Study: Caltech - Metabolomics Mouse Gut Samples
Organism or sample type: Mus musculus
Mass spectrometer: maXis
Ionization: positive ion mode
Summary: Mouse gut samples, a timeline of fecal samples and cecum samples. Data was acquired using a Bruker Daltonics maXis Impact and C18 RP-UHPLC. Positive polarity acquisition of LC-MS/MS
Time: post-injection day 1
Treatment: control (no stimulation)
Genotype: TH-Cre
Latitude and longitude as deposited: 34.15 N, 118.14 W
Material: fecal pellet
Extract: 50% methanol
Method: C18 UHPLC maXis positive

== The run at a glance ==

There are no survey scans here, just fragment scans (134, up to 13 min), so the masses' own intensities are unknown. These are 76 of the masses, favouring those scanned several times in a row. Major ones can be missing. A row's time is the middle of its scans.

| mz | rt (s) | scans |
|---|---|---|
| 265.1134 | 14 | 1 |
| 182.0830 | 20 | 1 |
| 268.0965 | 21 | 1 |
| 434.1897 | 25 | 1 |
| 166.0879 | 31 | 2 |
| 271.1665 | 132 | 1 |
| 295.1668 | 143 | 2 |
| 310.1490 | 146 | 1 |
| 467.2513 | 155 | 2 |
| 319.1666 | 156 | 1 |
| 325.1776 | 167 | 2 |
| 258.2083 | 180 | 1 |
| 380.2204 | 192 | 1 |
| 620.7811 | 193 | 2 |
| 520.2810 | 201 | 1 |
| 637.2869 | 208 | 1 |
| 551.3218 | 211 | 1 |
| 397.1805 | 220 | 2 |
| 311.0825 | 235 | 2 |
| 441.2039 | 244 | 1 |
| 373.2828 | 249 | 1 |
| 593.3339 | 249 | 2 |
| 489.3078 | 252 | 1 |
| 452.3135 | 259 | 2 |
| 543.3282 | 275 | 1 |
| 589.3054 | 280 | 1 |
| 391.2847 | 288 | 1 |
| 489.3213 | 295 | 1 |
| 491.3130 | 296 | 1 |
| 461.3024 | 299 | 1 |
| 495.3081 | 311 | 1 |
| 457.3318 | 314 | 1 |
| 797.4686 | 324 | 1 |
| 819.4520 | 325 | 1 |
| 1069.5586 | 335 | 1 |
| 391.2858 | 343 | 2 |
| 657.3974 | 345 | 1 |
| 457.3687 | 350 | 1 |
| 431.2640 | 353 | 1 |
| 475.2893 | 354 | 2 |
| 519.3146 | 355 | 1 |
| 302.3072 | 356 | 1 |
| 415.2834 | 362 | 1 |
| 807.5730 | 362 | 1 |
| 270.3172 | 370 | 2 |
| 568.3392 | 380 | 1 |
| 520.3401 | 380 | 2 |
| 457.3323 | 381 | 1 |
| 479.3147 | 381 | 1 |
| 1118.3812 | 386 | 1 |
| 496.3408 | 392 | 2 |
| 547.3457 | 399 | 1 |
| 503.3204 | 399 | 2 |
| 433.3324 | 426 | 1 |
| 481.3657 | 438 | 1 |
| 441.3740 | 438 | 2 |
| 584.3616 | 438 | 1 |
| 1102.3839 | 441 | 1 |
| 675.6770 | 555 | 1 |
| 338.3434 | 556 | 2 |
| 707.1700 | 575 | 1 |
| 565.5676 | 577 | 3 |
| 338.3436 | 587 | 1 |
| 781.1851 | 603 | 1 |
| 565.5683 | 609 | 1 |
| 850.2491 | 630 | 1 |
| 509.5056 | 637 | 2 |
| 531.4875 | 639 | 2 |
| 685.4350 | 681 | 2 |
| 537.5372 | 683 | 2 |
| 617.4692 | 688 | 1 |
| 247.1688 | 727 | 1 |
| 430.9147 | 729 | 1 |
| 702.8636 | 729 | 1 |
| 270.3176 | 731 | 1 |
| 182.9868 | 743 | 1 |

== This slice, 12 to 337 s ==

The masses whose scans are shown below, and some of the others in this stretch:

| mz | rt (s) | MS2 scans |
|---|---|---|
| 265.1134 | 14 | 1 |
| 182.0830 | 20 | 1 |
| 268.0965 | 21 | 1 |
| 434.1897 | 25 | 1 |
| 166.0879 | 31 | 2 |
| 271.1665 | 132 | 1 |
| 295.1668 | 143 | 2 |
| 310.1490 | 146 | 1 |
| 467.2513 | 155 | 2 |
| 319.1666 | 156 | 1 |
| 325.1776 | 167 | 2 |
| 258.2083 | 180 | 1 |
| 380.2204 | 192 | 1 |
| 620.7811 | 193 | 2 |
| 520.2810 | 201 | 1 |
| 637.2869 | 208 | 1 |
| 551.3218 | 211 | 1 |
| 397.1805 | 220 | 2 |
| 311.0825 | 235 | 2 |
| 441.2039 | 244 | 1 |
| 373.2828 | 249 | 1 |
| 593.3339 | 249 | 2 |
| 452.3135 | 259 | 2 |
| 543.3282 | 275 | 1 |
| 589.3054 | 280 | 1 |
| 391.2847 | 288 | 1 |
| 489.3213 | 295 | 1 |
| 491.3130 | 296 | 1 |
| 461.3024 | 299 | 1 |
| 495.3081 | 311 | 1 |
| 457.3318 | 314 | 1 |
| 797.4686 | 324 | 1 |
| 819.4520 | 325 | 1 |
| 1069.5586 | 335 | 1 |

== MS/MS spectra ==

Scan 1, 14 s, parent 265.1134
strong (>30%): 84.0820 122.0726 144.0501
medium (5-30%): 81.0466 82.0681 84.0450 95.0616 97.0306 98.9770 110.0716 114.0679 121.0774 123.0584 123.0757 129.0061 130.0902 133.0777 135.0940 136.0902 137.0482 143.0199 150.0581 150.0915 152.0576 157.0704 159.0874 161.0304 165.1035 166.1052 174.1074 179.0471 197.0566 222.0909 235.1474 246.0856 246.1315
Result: Best ion formula, uncertain: C12H17N4OS+. (p = 0.84). Class: Diazines.
Peaks:
  165.1035 C9H13N2O+
  157.0704 C8H13OS+
  144.0501 C6H10NOS+
  137.0482 C5H5N4O+
  135.0940 C8H11N2+
  133.0777 C8H9N2+
  122.0726 C6H8N3+
  121.0774 C7H9N2+
  114.0679 C4H8N3O+
  110.0716 C5H8N3+
  95.0616 C5H7N2+
  84.0820 C5H10N+
  84.0450 C4H6NO+
  81.0466 C4H5N2+

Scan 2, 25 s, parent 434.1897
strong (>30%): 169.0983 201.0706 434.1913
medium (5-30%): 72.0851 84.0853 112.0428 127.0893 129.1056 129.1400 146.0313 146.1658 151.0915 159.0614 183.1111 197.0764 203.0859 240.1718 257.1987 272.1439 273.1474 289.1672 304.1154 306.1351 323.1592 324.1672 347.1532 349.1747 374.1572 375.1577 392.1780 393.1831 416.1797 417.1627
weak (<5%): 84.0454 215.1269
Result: Ion C17H32N5O4S2+, likely [M+H]+ of C17H31N5O4S2; structure open. A better scan would help confirm this. (p = 0.80).
Peaks:
  434.1913 precursor
  416.1797 C17H30N5O3S2+ (loss of H2O)
  375.1577 C15H27N4O3S2+ (loss of C2H5NO)
  273.1474 C13H25N2S2+
  257.1987 C12H25N4O2+
  240.1718 C12H22N3O2+
  203.0859 C8H15N2O2S+
  197.0764 C9H13N2OS+
  183.1111 C4H15N4O4+
  169.0983 C8H13N2O2+
  159.0614 C6H11N2OS+
  151.0915 C5H15N2OS+
  146.1658 C7H20N3+
  129.1400 C7H17N2+
  84.0454 C4H6NO+

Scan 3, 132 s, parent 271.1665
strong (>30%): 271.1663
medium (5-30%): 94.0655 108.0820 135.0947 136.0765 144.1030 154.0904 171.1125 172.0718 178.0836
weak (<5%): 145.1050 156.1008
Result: Ion C13H23N2O4+, likely [M+H]+ of C13H22N2O4; structure open. A better scan would help confirm this. (p = 0.73).
Peaks:
  271.1663 precursor
  144.1030 C7H14NO2+
  136.0765 C8H10NO+
  108.0820 C7H10N+
  94.0655 C6H8N+

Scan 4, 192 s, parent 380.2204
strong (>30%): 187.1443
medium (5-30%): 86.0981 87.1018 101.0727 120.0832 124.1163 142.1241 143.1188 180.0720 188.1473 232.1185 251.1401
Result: Composition C19H30N3O5+; not identified further.

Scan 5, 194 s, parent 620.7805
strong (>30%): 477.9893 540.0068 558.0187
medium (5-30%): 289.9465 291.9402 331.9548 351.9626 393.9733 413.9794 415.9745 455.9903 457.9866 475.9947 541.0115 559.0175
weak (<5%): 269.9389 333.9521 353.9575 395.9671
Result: Likely inorganic or metal-containing ion. (p = 0.80)

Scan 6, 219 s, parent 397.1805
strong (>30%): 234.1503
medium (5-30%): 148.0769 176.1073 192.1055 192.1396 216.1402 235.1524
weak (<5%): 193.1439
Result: Best ion formula, uncertain: C19H29N2O5S+. (p = 0.56).
Peaks:
  234.1503 C14H20NO2+
  216.1402 C14H18NO+
  192.1396 C12H18NO+
  148.0769 C9H10NO+

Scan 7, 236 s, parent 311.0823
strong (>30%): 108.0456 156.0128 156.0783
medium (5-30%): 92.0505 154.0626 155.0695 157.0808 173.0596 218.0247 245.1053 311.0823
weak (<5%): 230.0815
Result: Likely Sulfadimethoxine, COc1cc(NS(=O)(=O)c2ccc(N)cc2)nc(OC)n1 (C12H14N4O4S, [M+H]+). (p = 0.79). Class: Benzene and substituted derivatives.
Peaks:
  311.0823 precursor
  245.1053 C12H13N4O2+ (loss of H2O2S)
  218.0247 C6H8N3O4S+ (loss of C6H7N)
  156.0783 C6H10N3O2+
  156.0128 C6H6NO2S+
  154.0626 C6H8N3O2+
  108.0456 C6H6NO+
  92.0505 C6H6N+
Structure candidates for C12H14N4O4S [M+H]+, most likely first:
  Sulfadimethoxine, COc1cc(NS(=O)(=O)c2ccc(N)cc2)nc(OC)n1 0.79
  sulphamoprine, COc1cc(OC)nc(NS(=O)(=O)c2ccc(N)cc2)n1 0.09
  Sulfadoxine, COc1ncnc(NS(=O)(=O)c2ccc(N)cc2)c1OC 0.05
  something else 0.07

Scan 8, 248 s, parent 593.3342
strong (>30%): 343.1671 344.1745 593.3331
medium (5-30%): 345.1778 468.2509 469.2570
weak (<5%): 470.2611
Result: Ion C33H45N4O6+, likely [M+H]+ of C33H44N4O6; structure open. (p = 0.74). Class: Tetrapyrroles and derivatives.
Peaks:
  593.3331 precursor
  468.2509 C26H34N3O5+
Structure candidates for C33H44N4O6 [M+H]+, most likely first:
  CCC1=C(C)C(Cc2[nH]c(C=C3N=C(CC4NC(=O)C(C)C4CC)C(C)=C3CCC(=O)O)c(CCC(=O)O)c2C)NC1=O (in silico) 0.16
  something else 0.84

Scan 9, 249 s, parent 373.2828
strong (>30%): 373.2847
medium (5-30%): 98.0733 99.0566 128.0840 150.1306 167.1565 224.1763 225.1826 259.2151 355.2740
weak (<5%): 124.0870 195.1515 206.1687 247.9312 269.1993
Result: Losses from the precursor: H2O to 355.2740. By mass alone: 167.1565 C10H19N2+, 99.0566 C4H7N2O+. Ranked ion formulas (unconfirmed): C18H37N4O4+, score 0.25. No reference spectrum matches.

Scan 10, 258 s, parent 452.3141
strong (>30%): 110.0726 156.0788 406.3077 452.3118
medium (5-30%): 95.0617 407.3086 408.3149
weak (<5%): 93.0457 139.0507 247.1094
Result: Ranked ion formulas (unconfirmed): C24H42N3O5+, score 0.85. Top candidate: [M+H]+ of C24H41N3O5. Under C24H42N3O5+: fragments: 406.3077 C23H40N3O3+, 247.1094 C13H15N2O3+, 156.0788 C6H10N3O2+, 139.0507 C6H7N2O2+, 110.0726 C5H8N3+, 95.0617 C5H7N2+, 93.0457 C5H5N2+. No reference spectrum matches.

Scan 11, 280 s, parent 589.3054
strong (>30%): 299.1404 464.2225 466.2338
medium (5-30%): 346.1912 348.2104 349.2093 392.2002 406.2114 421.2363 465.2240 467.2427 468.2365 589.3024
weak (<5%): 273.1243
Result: Ion C33H41N4O6+, likely [M+H]+ of C33H40N4O6; structure open. (p = 0.84). Class: Tetrapyrroles and derivatives.
Peaks:
  589.3024 precursor
  467.2427 C26H33N3O5+•
  465.2240 C30H29N2O3+
  464.2225 C26H30N3O5+
  421.2363 C22H33N2O6+
  406.2114 C21H30N2O6+•
  392.2002 C23H26N3O3+
  349.2093 C14H29N4O6+
  348.2104 C22H26N3O+
  299.1404 C17H19N2O3+
  273.1243 C15H17N2O3+
Structure candidates for C33H40N4O6 [M+H]+, most likely first:
  CC=C1C(=CC2=NC(=Cc3[nH]c(CC4NC(=O)C(CC)=C4C)c(C)c3CCC(=O)O)C(CCC(=O)O)=C2C)NC(=O)C1C (in silico) 0.13
  something else 0.87

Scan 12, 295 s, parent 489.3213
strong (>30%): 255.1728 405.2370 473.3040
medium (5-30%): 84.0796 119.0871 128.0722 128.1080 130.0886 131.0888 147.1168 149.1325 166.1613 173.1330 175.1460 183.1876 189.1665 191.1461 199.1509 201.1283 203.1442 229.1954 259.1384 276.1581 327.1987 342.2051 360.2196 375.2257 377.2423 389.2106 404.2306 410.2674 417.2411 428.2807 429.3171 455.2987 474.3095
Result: By mass alone: 166.1613 C11H20N+, 130.0886 C6H12NO2+, 119.0871 C9H11+. Formula: undetermined. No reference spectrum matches.

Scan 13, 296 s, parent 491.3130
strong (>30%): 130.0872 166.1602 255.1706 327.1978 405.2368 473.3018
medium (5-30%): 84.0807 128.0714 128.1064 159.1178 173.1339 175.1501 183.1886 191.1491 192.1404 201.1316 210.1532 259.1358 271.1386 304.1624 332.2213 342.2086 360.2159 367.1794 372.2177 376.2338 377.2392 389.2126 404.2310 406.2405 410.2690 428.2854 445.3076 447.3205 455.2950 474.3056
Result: Best ion formula, uncertain: C27H43N2O6+. A better scan would help confirm this.

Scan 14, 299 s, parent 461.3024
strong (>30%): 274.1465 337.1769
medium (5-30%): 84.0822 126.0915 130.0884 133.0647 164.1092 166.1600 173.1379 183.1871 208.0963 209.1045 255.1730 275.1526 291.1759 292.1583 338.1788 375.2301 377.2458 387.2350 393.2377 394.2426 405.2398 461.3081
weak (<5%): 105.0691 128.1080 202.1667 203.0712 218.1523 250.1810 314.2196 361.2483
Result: Ion C26H41N2O5+, likely [M+H]+ of C26H40N2O5; structure open. (p = 0.85).
Peaks:
  461.3081 precursor
  405.2398 C22H33N2O5+ (loss of C4H8)
  377.2458 C21H33N2O4+ (loss of C5H8O)
  375.2301 C21H31N2O4+ (loss of C5H10O)
  337.1769 C17H25N2O5+
  292.1583 C16H22NO4+
  274.1465 C16H20NO3+
  255.1730 C13H23N2O3+
  250.1810 C15H24NO2+
  203.0712 C12H11O3+
  183.1871 C11H23N2+
  166.1600 C11H20N+
  164.1092 C10H14NO+
  130.0884 C6H12NO2+
  128.1080 C7H14NO+
  126.0915 C7H12NO+
  84.0822 C5H10N+

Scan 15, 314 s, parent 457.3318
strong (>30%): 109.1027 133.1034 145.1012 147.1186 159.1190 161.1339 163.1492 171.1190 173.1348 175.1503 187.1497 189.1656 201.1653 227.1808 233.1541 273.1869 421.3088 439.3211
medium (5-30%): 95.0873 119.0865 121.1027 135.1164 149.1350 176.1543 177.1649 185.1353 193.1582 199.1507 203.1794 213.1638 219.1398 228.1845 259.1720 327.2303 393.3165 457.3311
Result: Ion C29H45O4+, likely [M+H]+ of C29H44O4; structure open. (p = 0.85).
Peaks:
  457.3311 precursor
  393.3165 C28H41O+ (loss of CH2O2 + H2O)
  273.1869 C18H25O2+
  259.1720 C17H23O2+
  233.1541 C15H21O2+
  227.1808 C17H23+
  219.1398 C14H19O2+
  201.1653 C15H21+
  199.1507 C15H19+
  189.1656 C14H21+
  187.1497 C14H19+
  185.1353 C14H17+
  177.1649 C13H21+
  175.1503 C13H19+
  173.1348 C13H17+
  171.1190 C13H15+
  163.1492 C12H19+
  161.1339 C12H17+
  159.1190 C12H15+
  149.1350 C11H17+
  147.1186 C11H15+
  133.1034 C10H13+
  121.1027 C9H13+
  119.0865 C9H11+
  109.1027 C8H13+
  95.0873 C7H11+
Structure candidates for C29H44O4 [M+H]+, most likely first:
  30-Norhederagenin, C=C1CCC2(C(=O)O)CCC3(C)C(=CCC4C5(C)CCC(O)C(C)(CO)C5CCC43C)C2C1 0.17
  something else 0.83

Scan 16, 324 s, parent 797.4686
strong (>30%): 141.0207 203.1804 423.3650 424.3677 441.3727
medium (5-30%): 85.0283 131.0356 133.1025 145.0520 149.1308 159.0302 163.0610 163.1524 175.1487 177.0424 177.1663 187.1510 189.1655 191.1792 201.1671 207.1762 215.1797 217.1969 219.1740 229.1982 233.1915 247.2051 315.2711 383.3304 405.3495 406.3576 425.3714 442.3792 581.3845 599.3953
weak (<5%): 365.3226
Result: [M+H]+ of C42H68O14; a weak lead is Soyasaponin III, CC1(C)CC(O)C2(C)CCC3(C)C(=CCC4C5(C)CCC(OC6OC(C(=O)O)C(O)C(O)C6OC6OC(CO)C(O)C(O)C6O)C(C)(CO)C5CCC43C)C2C1 or something close to it. (p = 0.68). Class: Prenol lipids.
Peaks:
  423.3650 C30H47O+
  365.3226 C27H41+
  315.2711 C22H35O+
  233.1915 C16H25O+
  229.1982 C17H25+
  217.1969 C16H25+
  207.1762 C14H23O+
  203.1804 C15H23+
  201.1671 C15H21+
  189.1655 C14H21+
  187.1510 C14H19+
  177.1663 C13H21+
  177.0424 C6H9O6+
  175.1487 C13H19+
  163.0610 C6H11O5+
  159.0302 C6H7O5+
  145.0520 C6H9O4+
  141.0207 C6H5O4+
  133.1025 C10H13+
  131.0356 C5H7O4+
  85.0283 C4H5O2+

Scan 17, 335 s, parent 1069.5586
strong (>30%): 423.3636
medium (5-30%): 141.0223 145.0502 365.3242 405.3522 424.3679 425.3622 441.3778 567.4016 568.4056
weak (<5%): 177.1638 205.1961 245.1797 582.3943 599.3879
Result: [M+H]+ of C54H84O21; a weak lead is Soyasaponin bg, CC1=C(O)C(=O)CC(OC2CC(C)(C)CC3C4=CCC5C6(C)CCC(OC7OC(C(=O)O)C(O)C(O)C7OC7OC(CO)C(O)C(O)C7OC7OC(C)C(O)C(O)C7O)C(C)(CO)C6CCC5(C)C4(C)CCC23C)O1 or something close to it. (p = 0.68).
Peaks:
  599.3879 C32H55O10+
  441.3778 C30H49O2+
  423.3636 C30H47O+
  365.3242 C27H41+
  205.1961 C15H25+
  145.0502 C6H9O4+

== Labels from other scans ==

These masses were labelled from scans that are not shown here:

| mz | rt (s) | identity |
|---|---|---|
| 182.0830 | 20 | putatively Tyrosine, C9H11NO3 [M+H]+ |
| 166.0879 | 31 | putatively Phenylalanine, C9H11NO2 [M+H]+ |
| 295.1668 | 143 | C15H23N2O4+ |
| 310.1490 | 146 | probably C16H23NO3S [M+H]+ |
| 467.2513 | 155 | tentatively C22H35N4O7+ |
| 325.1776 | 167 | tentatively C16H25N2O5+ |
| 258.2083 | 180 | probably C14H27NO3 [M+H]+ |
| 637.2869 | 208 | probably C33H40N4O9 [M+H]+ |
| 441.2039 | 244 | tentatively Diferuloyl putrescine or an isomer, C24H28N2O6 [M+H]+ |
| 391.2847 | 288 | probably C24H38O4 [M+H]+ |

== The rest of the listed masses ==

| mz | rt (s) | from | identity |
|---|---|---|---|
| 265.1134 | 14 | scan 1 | tentatively C12H17N4OS+ |
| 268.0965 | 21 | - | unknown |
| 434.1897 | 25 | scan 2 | probably C17H31N5O4S2 [M+H]+ |
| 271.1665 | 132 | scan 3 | probably C13H22N2O4 [M+H]+ |
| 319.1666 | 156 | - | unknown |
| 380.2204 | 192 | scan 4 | probably C19H30N3O5+ |
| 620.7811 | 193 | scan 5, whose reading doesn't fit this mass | unknown |
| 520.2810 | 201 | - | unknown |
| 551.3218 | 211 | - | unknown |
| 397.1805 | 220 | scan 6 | tentatively C19H29N2O5S+ |
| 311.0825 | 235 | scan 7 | likely Sulfadimethoxine, C12H14N4O4S [M+H]+, often an added standard |
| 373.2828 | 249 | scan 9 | unknown |
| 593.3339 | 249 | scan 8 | probably C33H44N4O6 [M+H]+ |
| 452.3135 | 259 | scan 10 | unknown |
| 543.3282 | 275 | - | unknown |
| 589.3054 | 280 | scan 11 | probably C33H40N4O6 [M+H]+ |
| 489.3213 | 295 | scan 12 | unknown |
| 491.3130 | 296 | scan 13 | tentatively C27H43N2O6+ |
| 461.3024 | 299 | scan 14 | probably C26H40N2O5 [M+H]+ |
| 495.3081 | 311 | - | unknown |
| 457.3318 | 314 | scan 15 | probably C29H44O4 [M+H]+ |
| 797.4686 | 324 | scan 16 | tentatively Soyasaponin III or an isomer, C42H68O14 [M+H]+ |
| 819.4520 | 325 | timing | probably [M+Na]+ of the molecule that gives 797.4686 (tentatively Soyasaponin III or an isomer) |
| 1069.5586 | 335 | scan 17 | tentatively Soyasaponin bg or an isomer, C54H84O21 [M+H]+ |

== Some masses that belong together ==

- At 324 s, 2 masses probably come from one molecule, tentatively Soyasaponin III or an isomer (C42H68O14): 797.4686 [M+H]+ and 819.4520 [M+Na]+.